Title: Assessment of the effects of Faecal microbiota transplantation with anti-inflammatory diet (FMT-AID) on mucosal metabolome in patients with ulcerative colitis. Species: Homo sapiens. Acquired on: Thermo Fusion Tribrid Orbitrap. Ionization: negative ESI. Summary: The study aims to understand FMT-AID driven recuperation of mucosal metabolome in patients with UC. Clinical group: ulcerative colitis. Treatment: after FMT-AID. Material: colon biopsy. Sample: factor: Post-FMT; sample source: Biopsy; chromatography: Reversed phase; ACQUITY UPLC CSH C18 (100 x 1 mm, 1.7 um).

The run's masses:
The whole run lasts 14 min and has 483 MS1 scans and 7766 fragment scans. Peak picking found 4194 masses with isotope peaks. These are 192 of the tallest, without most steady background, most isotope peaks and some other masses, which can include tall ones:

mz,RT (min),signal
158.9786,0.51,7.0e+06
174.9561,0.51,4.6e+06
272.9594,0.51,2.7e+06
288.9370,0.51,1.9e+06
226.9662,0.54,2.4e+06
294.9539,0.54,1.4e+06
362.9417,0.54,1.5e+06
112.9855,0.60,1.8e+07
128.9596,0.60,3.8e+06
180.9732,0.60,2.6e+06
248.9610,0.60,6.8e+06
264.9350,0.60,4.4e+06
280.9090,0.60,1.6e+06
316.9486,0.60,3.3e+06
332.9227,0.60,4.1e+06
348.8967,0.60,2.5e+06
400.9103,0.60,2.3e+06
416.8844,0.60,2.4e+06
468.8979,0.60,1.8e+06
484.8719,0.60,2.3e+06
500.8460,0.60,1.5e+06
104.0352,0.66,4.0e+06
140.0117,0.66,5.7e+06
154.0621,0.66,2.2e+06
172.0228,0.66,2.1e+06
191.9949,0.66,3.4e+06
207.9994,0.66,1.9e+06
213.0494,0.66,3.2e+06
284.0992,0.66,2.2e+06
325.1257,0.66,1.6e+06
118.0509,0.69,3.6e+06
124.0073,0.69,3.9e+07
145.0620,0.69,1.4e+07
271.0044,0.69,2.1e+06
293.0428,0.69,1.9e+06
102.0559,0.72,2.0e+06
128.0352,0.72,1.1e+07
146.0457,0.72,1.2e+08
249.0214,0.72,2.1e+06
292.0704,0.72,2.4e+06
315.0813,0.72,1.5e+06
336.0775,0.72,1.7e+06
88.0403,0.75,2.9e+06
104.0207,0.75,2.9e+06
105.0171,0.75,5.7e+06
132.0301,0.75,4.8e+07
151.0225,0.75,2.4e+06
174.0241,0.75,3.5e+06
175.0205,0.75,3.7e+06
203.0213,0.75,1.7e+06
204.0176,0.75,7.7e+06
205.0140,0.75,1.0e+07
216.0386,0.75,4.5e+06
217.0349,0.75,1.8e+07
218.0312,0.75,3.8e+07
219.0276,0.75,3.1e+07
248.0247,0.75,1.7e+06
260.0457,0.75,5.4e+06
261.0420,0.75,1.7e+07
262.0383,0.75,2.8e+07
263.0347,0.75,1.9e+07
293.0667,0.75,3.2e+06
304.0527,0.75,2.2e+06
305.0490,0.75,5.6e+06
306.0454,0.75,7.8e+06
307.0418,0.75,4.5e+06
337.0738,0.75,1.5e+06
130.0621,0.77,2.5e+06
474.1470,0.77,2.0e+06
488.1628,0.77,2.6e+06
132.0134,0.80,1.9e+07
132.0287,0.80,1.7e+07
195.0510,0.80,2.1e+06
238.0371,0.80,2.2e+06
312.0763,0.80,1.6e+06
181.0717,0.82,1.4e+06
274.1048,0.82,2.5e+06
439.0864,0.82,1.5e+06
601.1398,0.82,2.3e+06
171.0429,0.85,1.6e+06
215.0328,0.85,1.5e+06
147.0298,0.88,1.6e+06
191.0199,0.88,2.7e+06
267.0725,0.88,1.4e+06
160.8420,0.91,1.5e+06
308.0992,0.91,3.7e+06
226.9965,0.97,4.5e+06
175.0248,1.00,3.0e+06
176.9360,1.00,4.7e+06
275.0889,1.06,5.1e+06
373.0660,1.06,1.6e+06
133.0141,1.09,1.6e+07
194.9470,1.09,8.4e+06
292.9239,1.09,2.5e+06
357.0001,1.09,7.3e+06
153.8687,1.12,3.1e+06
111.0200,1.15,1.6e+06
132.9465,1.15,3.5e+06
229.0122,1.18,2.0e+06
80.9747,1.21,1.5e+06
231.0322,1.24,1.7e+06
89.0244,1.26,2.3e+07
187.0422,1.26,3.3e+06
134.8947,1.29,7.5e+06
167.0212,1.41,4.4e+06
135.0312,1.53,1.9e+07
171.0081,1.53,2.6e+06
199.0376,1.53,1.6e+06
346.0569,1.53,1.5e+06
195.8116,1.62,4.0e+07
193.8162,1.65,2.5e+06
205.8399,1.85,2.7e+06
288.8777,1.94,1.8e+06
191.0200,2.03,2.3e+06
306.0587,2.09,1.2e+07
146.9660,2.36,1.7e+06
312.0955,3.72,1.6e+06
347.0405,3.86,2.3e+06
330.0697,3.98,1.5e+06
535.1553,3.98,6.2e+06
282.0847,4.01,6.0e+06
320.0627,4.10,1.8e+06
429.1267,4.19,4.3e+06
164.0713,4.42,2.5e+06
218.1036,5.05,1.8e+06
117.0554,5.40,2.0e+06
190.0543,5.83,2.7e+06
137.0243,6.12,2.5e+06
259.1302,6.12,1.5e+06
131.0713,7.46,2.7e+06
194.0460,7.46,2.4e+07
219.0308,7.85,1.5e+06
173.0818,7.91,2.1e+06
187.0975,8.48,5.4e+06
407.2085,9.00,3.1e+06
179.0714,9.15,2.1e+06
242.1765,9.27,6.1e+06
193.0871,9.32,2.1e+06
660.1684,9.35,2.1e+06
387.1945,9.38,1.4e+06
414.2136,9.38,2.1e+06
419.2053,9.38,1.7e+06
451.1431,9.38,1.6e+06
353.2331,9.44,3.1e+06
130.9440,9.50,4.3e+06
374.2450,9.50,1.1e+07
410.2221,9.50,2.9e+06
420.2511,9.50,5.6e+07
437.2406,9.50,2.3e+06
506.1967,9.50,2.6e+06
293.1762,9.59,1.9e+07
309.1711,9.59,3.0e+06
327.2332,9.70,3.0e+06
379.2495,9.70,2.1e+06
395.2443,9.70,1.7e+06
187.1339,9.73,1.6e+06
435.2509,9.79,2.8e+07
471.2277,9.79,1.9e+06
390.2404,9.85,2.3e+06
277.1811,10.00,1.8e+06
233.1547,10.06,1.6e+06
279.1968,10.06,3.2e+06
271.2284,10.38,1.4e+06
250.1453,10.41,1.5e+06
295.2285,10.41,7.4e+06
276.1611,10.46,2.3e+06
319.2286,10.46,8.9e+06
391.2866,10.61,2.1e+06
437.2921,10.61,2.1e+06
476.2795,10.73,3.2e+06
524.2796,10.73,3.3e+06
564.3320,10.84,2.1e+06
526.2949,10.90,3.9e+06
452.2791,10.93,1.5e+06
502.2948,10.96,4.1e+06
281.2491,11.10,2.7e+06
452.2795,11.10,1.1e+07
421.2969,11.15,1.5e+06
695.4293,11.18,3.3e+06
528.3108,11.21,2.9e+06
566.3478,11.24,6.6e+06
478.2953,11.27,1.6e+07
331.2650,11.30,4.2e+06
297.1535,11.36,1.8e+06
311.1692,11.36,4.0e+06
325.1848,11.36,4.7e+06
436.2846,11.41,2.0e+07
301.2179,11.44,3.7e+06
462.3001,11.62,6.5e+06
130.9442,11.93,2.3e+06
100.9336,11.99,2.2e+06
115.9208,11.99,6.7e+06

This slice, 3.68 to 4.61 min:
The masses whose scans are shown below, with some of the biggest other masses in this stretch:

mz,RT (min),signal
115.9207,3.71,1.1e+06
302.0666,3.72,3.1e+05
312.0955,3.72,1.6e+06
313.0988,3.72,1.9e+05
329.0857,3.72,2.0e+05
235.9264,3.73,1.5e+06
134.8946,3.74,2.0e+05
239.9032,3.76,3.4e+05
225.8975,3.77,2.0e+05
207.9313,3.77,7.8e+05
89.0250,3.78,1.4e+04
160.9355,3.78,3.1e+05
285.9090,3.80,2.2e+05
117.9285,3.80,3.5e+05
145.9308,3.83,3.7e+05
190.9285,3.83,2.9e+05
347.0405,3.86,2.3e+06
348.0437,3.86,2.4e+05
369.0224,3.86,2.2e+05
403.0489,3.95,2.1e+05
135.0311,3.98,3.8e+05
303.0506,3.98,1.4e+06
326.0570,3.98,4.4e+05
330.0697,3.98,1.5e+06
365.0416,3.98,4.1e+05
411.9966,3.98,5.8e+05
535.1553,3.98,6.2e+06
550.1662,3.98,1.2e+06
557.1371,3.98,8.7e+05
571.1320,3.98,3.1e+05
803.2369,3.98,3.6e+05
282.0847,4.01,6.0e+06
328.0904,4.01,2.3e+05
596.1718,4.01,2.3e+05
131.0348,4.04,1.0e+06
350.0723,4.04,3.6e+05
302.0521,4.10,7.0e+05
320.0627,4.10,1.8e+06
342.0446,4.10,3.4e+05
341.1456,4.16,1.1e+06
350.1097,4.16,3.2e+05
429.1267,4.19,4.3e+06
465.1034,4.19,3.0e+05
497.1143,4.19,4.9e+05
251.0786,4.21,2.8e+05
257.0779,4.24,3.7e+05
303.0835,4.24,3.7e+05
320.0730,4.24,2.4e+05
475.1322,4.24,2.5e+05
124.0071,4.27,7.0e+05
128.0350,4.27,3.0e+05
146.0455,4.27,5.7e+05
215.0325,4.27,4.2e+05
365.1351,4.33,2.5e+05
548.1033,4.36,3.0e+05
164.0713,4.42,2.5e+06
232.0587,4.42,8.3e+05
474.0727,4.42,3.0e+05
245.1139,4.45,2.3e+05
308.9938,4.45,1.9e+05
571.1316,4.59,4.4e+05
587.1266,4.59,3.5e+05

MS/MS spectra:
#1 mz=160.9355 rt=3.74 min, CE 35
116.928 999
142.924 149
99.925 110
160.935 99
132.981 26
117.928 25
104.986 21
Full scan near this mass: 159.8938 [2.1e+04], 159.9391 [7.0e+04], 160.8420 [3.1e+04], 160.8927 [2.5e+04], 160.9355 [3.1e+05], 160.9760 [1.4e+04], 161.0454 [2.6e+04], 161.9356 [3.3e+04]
Reads as inorganic or metal-containing ion. Confidence 0.80.

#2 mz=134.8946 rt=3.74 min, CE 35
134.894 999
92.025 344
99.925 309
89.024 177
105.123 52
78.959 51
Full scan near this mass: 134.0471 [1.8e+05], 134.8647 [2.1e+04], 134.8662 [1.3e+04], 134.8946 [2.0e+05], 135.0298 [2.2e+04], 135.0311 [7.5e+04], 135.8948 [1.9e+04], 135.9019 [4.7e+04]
Unknown.

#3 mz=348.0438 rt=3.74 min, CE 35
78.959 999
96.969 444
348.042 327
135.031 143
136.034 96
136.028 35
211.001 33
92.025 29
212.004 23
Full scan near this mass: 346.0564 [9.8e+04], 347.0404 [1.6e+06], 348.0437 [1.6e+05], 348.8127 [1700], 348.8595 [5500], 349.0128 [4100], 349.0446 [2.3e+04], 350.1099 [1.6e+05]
[M-H]- of C10H13N4O8P, probably Inosine-5'-monophosphate, O=c1nc[nH]c2c1ncn2C1OC(COP(=O)(O)O)C(O)C1O. Confidence 0.85. Likely class: Purine nucleotides. What was isolated is the M+1 isotope of that ion.

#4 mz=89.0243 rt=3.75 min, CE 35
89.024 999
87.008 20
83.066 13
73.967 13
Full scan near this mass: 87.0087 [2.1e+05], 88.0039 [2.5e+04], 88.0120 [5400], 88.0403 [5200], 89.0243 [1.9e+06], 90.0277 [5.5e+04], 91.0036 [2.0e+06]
Likely formula C3H6O3 ([M-H]-, ion C3H5O3-).

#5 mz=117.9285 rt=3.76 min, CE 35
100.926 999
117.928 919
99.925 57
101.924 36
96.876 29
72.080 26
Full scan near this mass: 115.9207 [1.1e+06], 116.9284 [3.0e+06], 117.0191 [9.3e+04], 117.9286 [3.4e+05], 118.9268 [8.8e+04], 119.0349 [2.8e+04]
Reads as inorganic or metal-containing ion. A better scan would help confirm this. Confidence 0.78.

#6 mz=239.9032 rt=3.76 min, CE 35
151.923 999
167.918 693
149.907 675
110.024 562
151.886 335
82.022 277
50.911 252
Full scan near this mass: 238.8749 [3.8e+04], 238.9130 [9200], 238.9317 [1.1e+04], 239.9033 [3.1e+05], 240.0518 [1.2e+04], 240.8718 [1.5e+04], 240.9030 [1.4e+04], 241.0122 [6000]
Reads as inorganic or metal-containing ion. Confidence 0.80.

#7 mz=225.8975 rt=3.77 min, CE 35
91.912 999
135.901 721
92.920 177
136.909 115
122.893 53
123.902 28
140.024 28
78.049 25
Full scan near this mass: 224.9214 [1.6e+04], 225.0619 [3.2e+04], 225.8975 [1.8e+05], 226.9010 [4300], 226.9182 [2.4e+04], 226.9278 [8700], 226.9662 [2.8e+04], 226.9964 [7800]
Reads as inorganic or metal-containing ion. Confidence 0.80.

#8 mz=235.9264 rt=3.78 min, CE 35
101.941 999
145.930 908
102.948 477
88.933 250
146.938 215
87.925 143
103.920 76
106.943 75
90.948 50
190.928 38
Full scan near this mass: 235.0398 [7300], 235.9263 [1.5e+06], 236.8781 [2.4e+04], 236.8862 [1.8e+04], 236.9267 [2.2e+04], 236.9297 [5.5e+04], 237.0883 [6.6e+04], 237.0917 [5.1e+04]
Reads as inorganic or metal-containing ion. Confidence 0.80.

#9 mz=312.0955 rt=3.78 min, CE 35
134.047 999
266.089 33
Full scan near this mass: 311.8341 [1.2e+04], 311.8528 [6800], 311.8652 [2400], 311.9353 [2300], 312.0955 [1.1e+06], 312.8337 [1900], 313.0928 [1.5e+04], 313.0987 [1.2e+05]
[M+HCOO]- of C10H13N5O4; best candidate, uncertain: Adenosine, Nc1ncnc2c1ncn2C1OC(CO)C(O)C1O. Confidence 0.51. Likely class: Purine nucleosides.
Candidates for C10H13N5O4 [M+HCOO]-, with the chance of each: 0.51 Adenosine, Nc1ncnc2c1ncn2C1OC(CO)C(O)C1O | 0.06 Nc1nncc2c1ncn2C1OC(CO)C(O)C1O | 0.04 5-[(6-aminopurin-9-yl)methyl]oxolane-2,3,4-triol, Nc1ncnc2c1ncn2CC1OC(O)C(O)C1O | 0.03 4-(6-aminopurin-9-yl)-2-(hydroxymethyl)oxolane-3,4-diol, Nc1ncnc2c1ncn2C1(O)COC(CO)C1O | 0.03 2-(hydroxymethyl)-5-(2-imino-1H-purin-9-yl)oxolane-3,4-diol, N=c1nc2c(c[nH]1)ncn2C1OC(CO)C(O)C1O | 0.33 something else
Assigned peaks: 134.047 C5H4N5-

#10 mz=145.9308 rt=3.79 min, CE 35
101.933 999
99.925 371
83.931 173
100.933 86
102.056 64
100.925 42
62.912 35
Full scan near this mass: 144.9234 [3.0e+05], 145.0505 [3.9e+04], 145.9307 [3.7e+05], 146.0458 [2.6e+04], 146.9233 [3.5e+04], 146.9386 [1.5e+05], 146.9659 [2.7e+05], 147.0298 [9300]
Reads as inorganic or metal-containing ion. Confidence 0.80.

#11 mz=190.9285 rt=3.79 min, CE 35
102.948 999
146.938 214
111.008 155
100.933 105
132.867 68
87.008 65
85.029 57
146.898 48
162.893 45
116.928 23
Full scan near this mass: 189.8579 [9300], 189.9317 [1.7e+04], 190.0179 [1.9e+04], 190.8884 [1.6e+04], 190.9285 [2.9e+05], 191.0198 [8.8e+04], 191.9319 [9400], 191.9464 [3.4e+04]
Reads as inorganic or metal-containing ion. Confidence 0.80.

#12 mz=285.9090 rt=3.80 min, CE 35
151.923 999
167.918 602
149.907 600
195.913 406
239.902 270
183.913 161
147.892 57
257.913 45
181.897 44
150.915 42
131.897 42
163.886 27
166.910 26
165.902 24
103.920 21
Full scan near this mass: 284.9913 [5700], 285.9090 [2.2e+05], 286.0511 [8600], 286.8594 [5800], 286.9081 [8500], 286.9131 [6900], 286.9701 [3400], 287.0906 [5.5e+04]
Reads as inorganic or metal-containing ion. Confidence 0.80.

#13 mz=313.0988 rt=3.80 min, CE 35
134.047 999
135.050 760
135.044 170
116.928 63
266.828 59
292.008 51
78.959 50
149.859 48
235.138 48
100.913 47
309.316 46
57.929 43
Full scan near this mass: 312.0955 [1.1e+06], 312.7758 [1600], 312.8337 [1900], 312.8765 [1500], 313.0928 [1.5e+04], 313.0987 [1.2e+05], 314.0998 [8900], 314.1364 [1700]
Composition C11H14N5O6-; not identified further. Confidence 0.98. Likely class: Purine nucleosides. What was isolated is the M+1 isotope of that ion.

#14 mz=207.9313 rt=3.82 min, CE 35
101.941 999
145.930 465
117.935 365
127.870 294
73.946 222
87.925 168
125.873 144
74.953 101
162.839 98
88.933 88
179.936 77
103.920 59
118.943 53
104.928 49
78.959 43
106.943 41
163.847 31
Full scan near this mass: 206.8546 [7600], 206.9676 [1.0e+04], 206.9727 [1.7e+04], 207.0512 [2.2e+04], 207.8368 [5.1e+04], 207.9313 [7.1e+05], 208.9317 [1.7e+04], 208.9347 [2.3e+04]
Reads as inorganic or metal-containing ion. Confidence 0.80.

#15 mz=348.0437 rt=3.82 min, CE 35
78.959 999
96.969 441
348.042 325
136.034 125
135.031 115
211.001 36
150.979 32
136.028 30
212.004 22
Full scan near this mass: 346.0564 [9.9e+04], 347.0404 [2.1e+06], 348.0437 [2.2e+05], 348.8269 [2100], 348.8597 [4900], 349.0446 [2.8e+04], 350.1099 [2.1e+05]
[M-H]- of C10H13N4O8P, probably Inosine-5'-monophosphate, O=c1nc[nH]c2c1ncn2C1OC(COP(=O)(O)O)C(O)C1O. Confidence 0.85. Likely class: Purine nucleotides. What was isolated is the M+1 isotope of that ion.

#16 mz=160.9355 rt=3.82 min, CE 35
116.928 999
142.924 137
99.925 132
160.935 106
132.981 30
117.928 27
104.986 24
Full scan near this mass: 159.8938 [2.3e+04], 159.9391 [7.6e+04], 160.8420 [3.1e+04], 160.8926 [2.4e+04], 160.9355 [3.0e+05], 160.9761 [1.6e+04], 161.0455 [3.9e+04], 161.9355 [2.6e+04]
Reads as inorganic or metal-containing ion. Confidence 0.80.

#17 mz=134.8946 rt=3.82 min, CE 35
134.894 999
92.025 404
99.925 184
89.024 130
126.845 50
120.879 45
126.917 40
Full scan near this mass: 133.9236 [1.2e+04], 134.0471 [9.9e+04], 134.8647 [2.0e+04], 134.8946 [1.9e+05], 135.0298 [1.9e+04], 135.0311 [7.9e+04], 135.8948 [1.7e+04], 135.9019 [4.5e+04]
Unassigned.

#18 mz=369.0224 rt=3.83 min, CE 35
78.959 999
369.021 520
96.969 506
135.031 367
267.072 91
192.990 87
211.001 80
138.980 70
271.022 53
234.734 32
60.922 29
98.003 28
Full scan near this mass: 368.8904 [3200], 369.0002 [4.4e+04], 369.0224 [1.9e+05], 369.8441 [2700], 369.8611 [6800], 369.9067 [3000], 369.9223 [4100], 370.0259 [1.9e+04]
[M+Na-2H]- of C10H13N4O8P, probably Inosine-5'-monophosphate, O=c1nc[nH]c2c1ncn2C1OC(COP(=O)(O)O)C(O)C1O. Confidence 0.85. Likely class: Purine nucleotides. Another ion of the same compound would help confirm this.
Assigned peaks: 78.959 O3P- metaphosphate | 96.969 H2O4P- dihydrogen phosphate | 211.001 C5H8O7P- | 267.072 C10H11N4O5- | 369.021 C10H11N4NaO8P- (precursor)

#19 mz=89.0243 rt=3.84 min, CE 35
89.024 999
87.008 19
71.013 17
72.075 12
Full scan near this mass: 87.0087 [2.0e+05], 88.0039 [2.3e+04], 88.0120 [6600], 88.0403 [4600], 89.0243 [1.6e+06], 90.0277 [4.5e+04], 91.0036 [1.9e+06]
Likely formula C3H6O3 ([M-H]-, ion C3H5O3-).

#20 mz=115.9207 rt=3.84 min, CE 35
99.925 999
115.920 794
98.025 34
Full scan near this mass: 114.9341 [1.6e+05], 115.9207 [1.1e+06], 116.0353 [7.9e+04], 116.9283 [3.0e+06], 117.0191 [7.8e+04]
Reads as inorganic or metal-containing ion. Confidence 0.65.

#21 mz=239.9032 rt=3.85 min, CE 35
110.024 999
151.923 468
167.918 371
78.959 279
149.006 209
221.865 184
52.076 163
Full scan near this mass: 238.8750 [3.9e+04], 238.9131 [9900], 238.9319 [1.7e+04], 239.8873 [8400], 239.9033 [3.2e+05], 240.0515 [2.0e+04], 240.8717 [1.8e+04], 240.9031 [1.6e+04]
Reads as inorganic or metal-containing ion. A better scan would help confirm this. Confidence 0.78.

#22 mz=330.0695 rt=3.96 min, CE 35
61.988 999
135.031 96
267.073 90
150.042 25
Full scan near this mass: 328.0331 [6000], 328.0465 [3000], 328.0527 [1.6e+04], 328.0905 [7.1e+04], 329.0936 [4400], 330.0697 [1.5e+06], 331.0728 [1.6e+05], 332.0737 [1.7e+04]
The ion is best explained as C10H12N5O8-.
Assigned peaks: 135.031 C5H3N4O-

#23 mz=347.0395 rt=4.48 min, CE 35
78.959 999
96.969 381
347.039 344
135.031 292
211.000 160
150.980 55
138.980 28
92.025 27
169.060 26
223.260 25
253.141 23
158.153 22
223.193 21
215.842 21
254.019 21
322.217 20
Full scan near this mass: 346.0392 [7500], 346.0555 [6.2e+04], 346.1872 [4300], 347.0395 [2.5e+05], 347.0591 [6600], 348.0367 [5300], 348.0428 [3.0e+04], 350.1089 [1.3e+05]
This mass peaks at the same time as that of scan 18, and the two masses fit one molecule, C10H13N4O8P, as [M+Na-2H]- there and [M-H]- here. Inosine-5'-monophosphate, C10H13N4O8P, [M-H]-, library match (level 2). SMILES O=c1[nH]cnc2c1ncn2C1OC(COP(=O)(O)O)C(O)C1O. (Nucleosides, nucleotides, and analogues > Purine nucleotides).
Assigned peaks: 78.959 O3P- metaphosphate | 92.025 C4H2N3- | 96.969 H2O4P- dihydrogen phosphate | 135.031 C5H3N4O- | 150.980 C3H4O5P- | 211.000 C5H8O7P- | 347.039 C10H12N4O8P- (precursor)

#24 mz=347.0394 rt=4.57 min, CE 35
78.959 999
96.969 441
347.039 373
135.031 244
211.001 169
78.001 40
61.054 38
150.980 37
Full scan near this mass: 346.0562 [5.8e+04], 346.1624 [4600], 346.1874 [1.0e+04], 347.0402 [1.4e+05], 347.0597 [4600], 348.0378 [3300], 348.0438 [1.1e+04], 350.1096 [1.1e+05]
This mass peaks at the same time as that of scan 18, and together they fit one molecule, C10H13N4O8P, as [M+Na-2H]- there and [M-H]- here. [M-H]- of Inosine-5'-monophosphate (C10H13N4O8P); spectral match. O=c1[nH]cnc2c1ncn2C1OC(COP(=O)(O)O)C(O)C1O. (Nucleosides, nucleotides, and analogues > Purine nucleotides).
Assigned peaks: 78.959 O3P- metaphosphate | 96.969 H2O4P- dihydrogen phosphate | 135.031 C5H3N4O- | 150.980 C3H4O5P- | 211.001 C5H8O7P- | 347.039 C10H12N4O8P- (precursor)

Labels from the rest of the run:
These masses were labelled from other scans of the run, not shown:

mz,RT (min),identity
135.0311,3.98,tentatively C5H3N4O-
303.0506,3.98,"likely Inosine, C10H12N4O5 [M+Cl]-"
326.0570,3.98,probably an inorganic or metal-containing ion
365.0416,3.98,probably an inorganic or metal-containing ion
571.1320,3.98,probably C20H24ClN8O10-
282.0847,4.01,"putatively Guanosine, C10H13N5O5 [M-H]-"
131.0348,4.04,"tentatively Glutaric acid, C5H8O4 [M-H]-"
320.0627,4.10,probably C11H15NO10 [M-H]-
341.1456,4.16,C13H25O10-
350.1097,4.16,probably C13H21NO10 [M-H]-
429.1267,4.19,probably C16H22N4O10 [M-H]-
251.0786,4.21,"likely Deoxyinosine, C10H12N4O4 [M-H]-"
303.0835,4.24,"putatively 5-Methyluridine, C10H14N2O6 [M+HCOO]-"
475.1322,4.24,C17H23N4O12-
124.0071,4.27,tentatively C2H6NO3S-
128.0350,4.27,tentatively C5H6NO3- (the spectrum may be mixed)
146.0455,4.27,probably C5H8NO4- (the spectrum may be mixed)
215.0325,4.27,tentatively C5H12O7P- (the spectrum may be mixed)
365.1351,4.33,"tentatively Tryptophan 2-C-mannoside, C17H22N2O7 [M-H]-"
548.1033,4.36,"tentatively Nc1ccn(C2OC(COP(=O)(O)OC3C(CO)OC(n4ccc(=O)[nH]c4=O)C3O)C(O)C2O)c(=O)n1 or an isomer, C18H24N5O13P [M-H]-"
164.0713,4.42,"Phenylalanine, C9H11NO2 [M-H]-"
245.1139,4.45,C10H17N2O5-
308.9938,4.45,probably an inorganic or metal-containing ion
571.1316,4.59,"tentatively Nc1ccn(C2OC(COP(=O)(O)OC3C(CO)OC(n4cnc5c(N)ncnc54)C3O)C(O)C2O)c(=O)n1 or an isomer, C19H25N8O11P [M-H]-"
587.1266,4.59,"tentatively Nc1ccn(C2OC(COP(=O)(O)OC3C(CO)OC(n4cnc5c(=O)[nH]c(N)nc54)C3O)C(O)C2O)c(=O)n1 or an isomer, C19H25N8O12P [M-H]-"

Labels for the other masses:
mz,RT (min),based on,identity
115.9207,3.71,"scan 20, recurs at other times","probably an inorganic or metal-containing ion (perhaps background, or a peak's tail)"
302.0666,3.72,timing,probably [M+Cl]- of the molecule that gives 312.0955 (tentatively Adenosine)
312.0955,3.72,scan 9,"tentatively Adenosine, C10H13N5O4 [M+HCOO]-"
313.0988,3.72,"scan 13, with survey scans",probably an isotope peak of 312.0955
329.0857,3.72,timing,probably [M+NO3]- of the molecule that gives 312.0955 (tentatively Adenosine)
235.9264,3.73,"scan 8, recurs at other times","probably an inorganic or metal-containing ion (perhaps background, or a peak's tail)"
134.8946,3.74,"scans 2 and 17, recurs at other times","not assigned (perhaps background, or a peak's tail)"
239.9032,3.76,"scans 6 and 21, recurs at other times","probably an inorganic or metal-containing ion (perhaps background, or a peak's tail)"
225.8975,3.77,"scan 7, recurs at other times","probably an inorganic or metal-containing ion (perhaps background, or a peak's tail)"
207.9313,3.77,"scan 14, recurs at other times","probably an inorganic or metal-containing ion (perhaps background, or a peak's tail)"
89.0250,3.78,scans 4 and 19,probably C3H6O3 [M-H]-
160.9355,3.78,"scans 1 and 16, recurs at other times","probably an inorganic or metal-containing ion (perhaps background, or a peak's tail)"
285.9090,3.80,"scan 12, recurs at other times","probably an inorganic or metal-containing ion (perhaps background, or a peak's tail)"
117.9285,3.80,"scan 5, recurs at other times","probably an inorganic or metal-containing ion (perhaps background, or a peak's tail)"
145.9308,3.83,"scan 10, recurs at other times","probably an inorganic or metal-containing ion (perhaps background, or a peak's tail)"
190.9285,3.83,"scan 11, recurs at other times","probably an inorganic or metal-containing ion (perhaps background, or a peak's tail)"
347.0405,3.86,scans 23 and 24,"putatively Inosine-5'-monophosphate, C10H13N4O8P [M-H]-"
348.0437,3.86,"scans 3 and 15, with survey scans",probably an isotope peak of 347.0405
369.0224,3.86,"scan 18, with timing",probably [M+Na-2H]- of the molecule that gives 347.0405 (putatively Inosine-5'-monophosphate)
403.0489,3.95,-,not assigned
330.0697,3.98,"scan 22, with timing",probably [M+NO3]- of the molecule that gives 303.0506 (likely Inosine)
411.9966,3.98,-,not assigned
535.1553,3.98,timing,probably [2M-H]- of the molecule that gives 303.0506 (likely Inosine)
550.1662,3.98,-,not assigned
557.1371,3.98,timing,probably [2M+Na-2H]- of the molecule that gives 303.0506 (likely Inosine)
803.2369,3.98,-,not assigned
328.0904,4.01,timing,probably [M+HCOO]- of the molecule that gives 282.0847 (putatively Guanosine)
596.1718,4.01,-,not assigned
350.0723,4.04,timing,probably [M-H+HCOONa]- of the molecule that gives 282.0847 (putatively Guanosine)
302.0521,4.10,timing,probably [M-H-H2O]- of the molecule that gives 320.0627 (C11H15NO10)
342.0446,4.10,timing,probably [M+Na-2H]- of the molecule that gives 320.0627 (C11H15NO10)
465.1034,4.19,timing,probably [M+Cl]- of the molecule that gives 429.1267 (C16H22N4O10)
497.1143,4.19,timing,probably [M-H+HCOONa]- of the molecule that gives 429.1267 (C16H22N4O10)
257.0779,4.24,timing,probably [M-H]- of the molecule that gives 303.0835 (putatively 5-Methyluridine)
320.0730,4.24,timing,probably [M+NO3]- of the molecule that gives 303.0835 (putatively 5-Methyluridine)
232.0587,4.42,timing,probably [M-H+HCOONa]- of the molecule that gives 164.0713 (Phenylalanine)
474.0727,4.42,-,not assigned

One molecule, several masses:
- At 3.72 min, 3 masses probably come from one molecule, tentatively Adenosine (C10H13N5O4): 312.0955 [M+HCOO]-, 302.0666 [M+Cl]- and 329.0857 [M+NO3]-.
- At 3.86 min, 2 masses probably come from one molecule, putatively Inosine-5'-monophosphate (C10H13N4O8P): 347.0405 [M-H]- and 369.0224 [M+Na-2H]-.
- At 3.98 min, 4 masses probably come from one molecule, likely Inosine (C10H12N4O5): 303.0506 [M+Cl]-, 330.0697 [M+NO3]-, 535.1553 [2M-H]- and 557.1371 [2M+Na-2H]-.
- At 4.01 min, 3 masses probably come from one molecule, putatively Guanosine (C10H13N5O5): 282.0847 [M-H]-, 328.0904 [M+HCOO]- and 350.0723 [M-H+HCOONa]-.
- At 4.10 min, 3 masses probably come from one molecule, C11H15NO10: 320.0627 [M-H]-, 342.0446 [M+Na-2H]- and 302.0521 [M-H-H2O]-.
- At 4.19 min, 3 masses probably come from one molecule, C16H22N4O10: 429.1267 [M-H]-, 465.1034 [M+Cl]- and 497.1143 [M-H+HCOONa]-.
- At 4.24 min, 3 masses probably come from one molecule, putatively 5-Methyluridine (C10H14N2O6): 303.0835 [M+HCOO]-, 257.0779 [M-H]- and 320.0730 [M+NO3]-.
- At 4.42 min, 2 masses probably come from one molecule, Phenylalanine (C9H11NO2): 164.0713 [M-H]- and 232.0587 [M-H+HCOONa]-.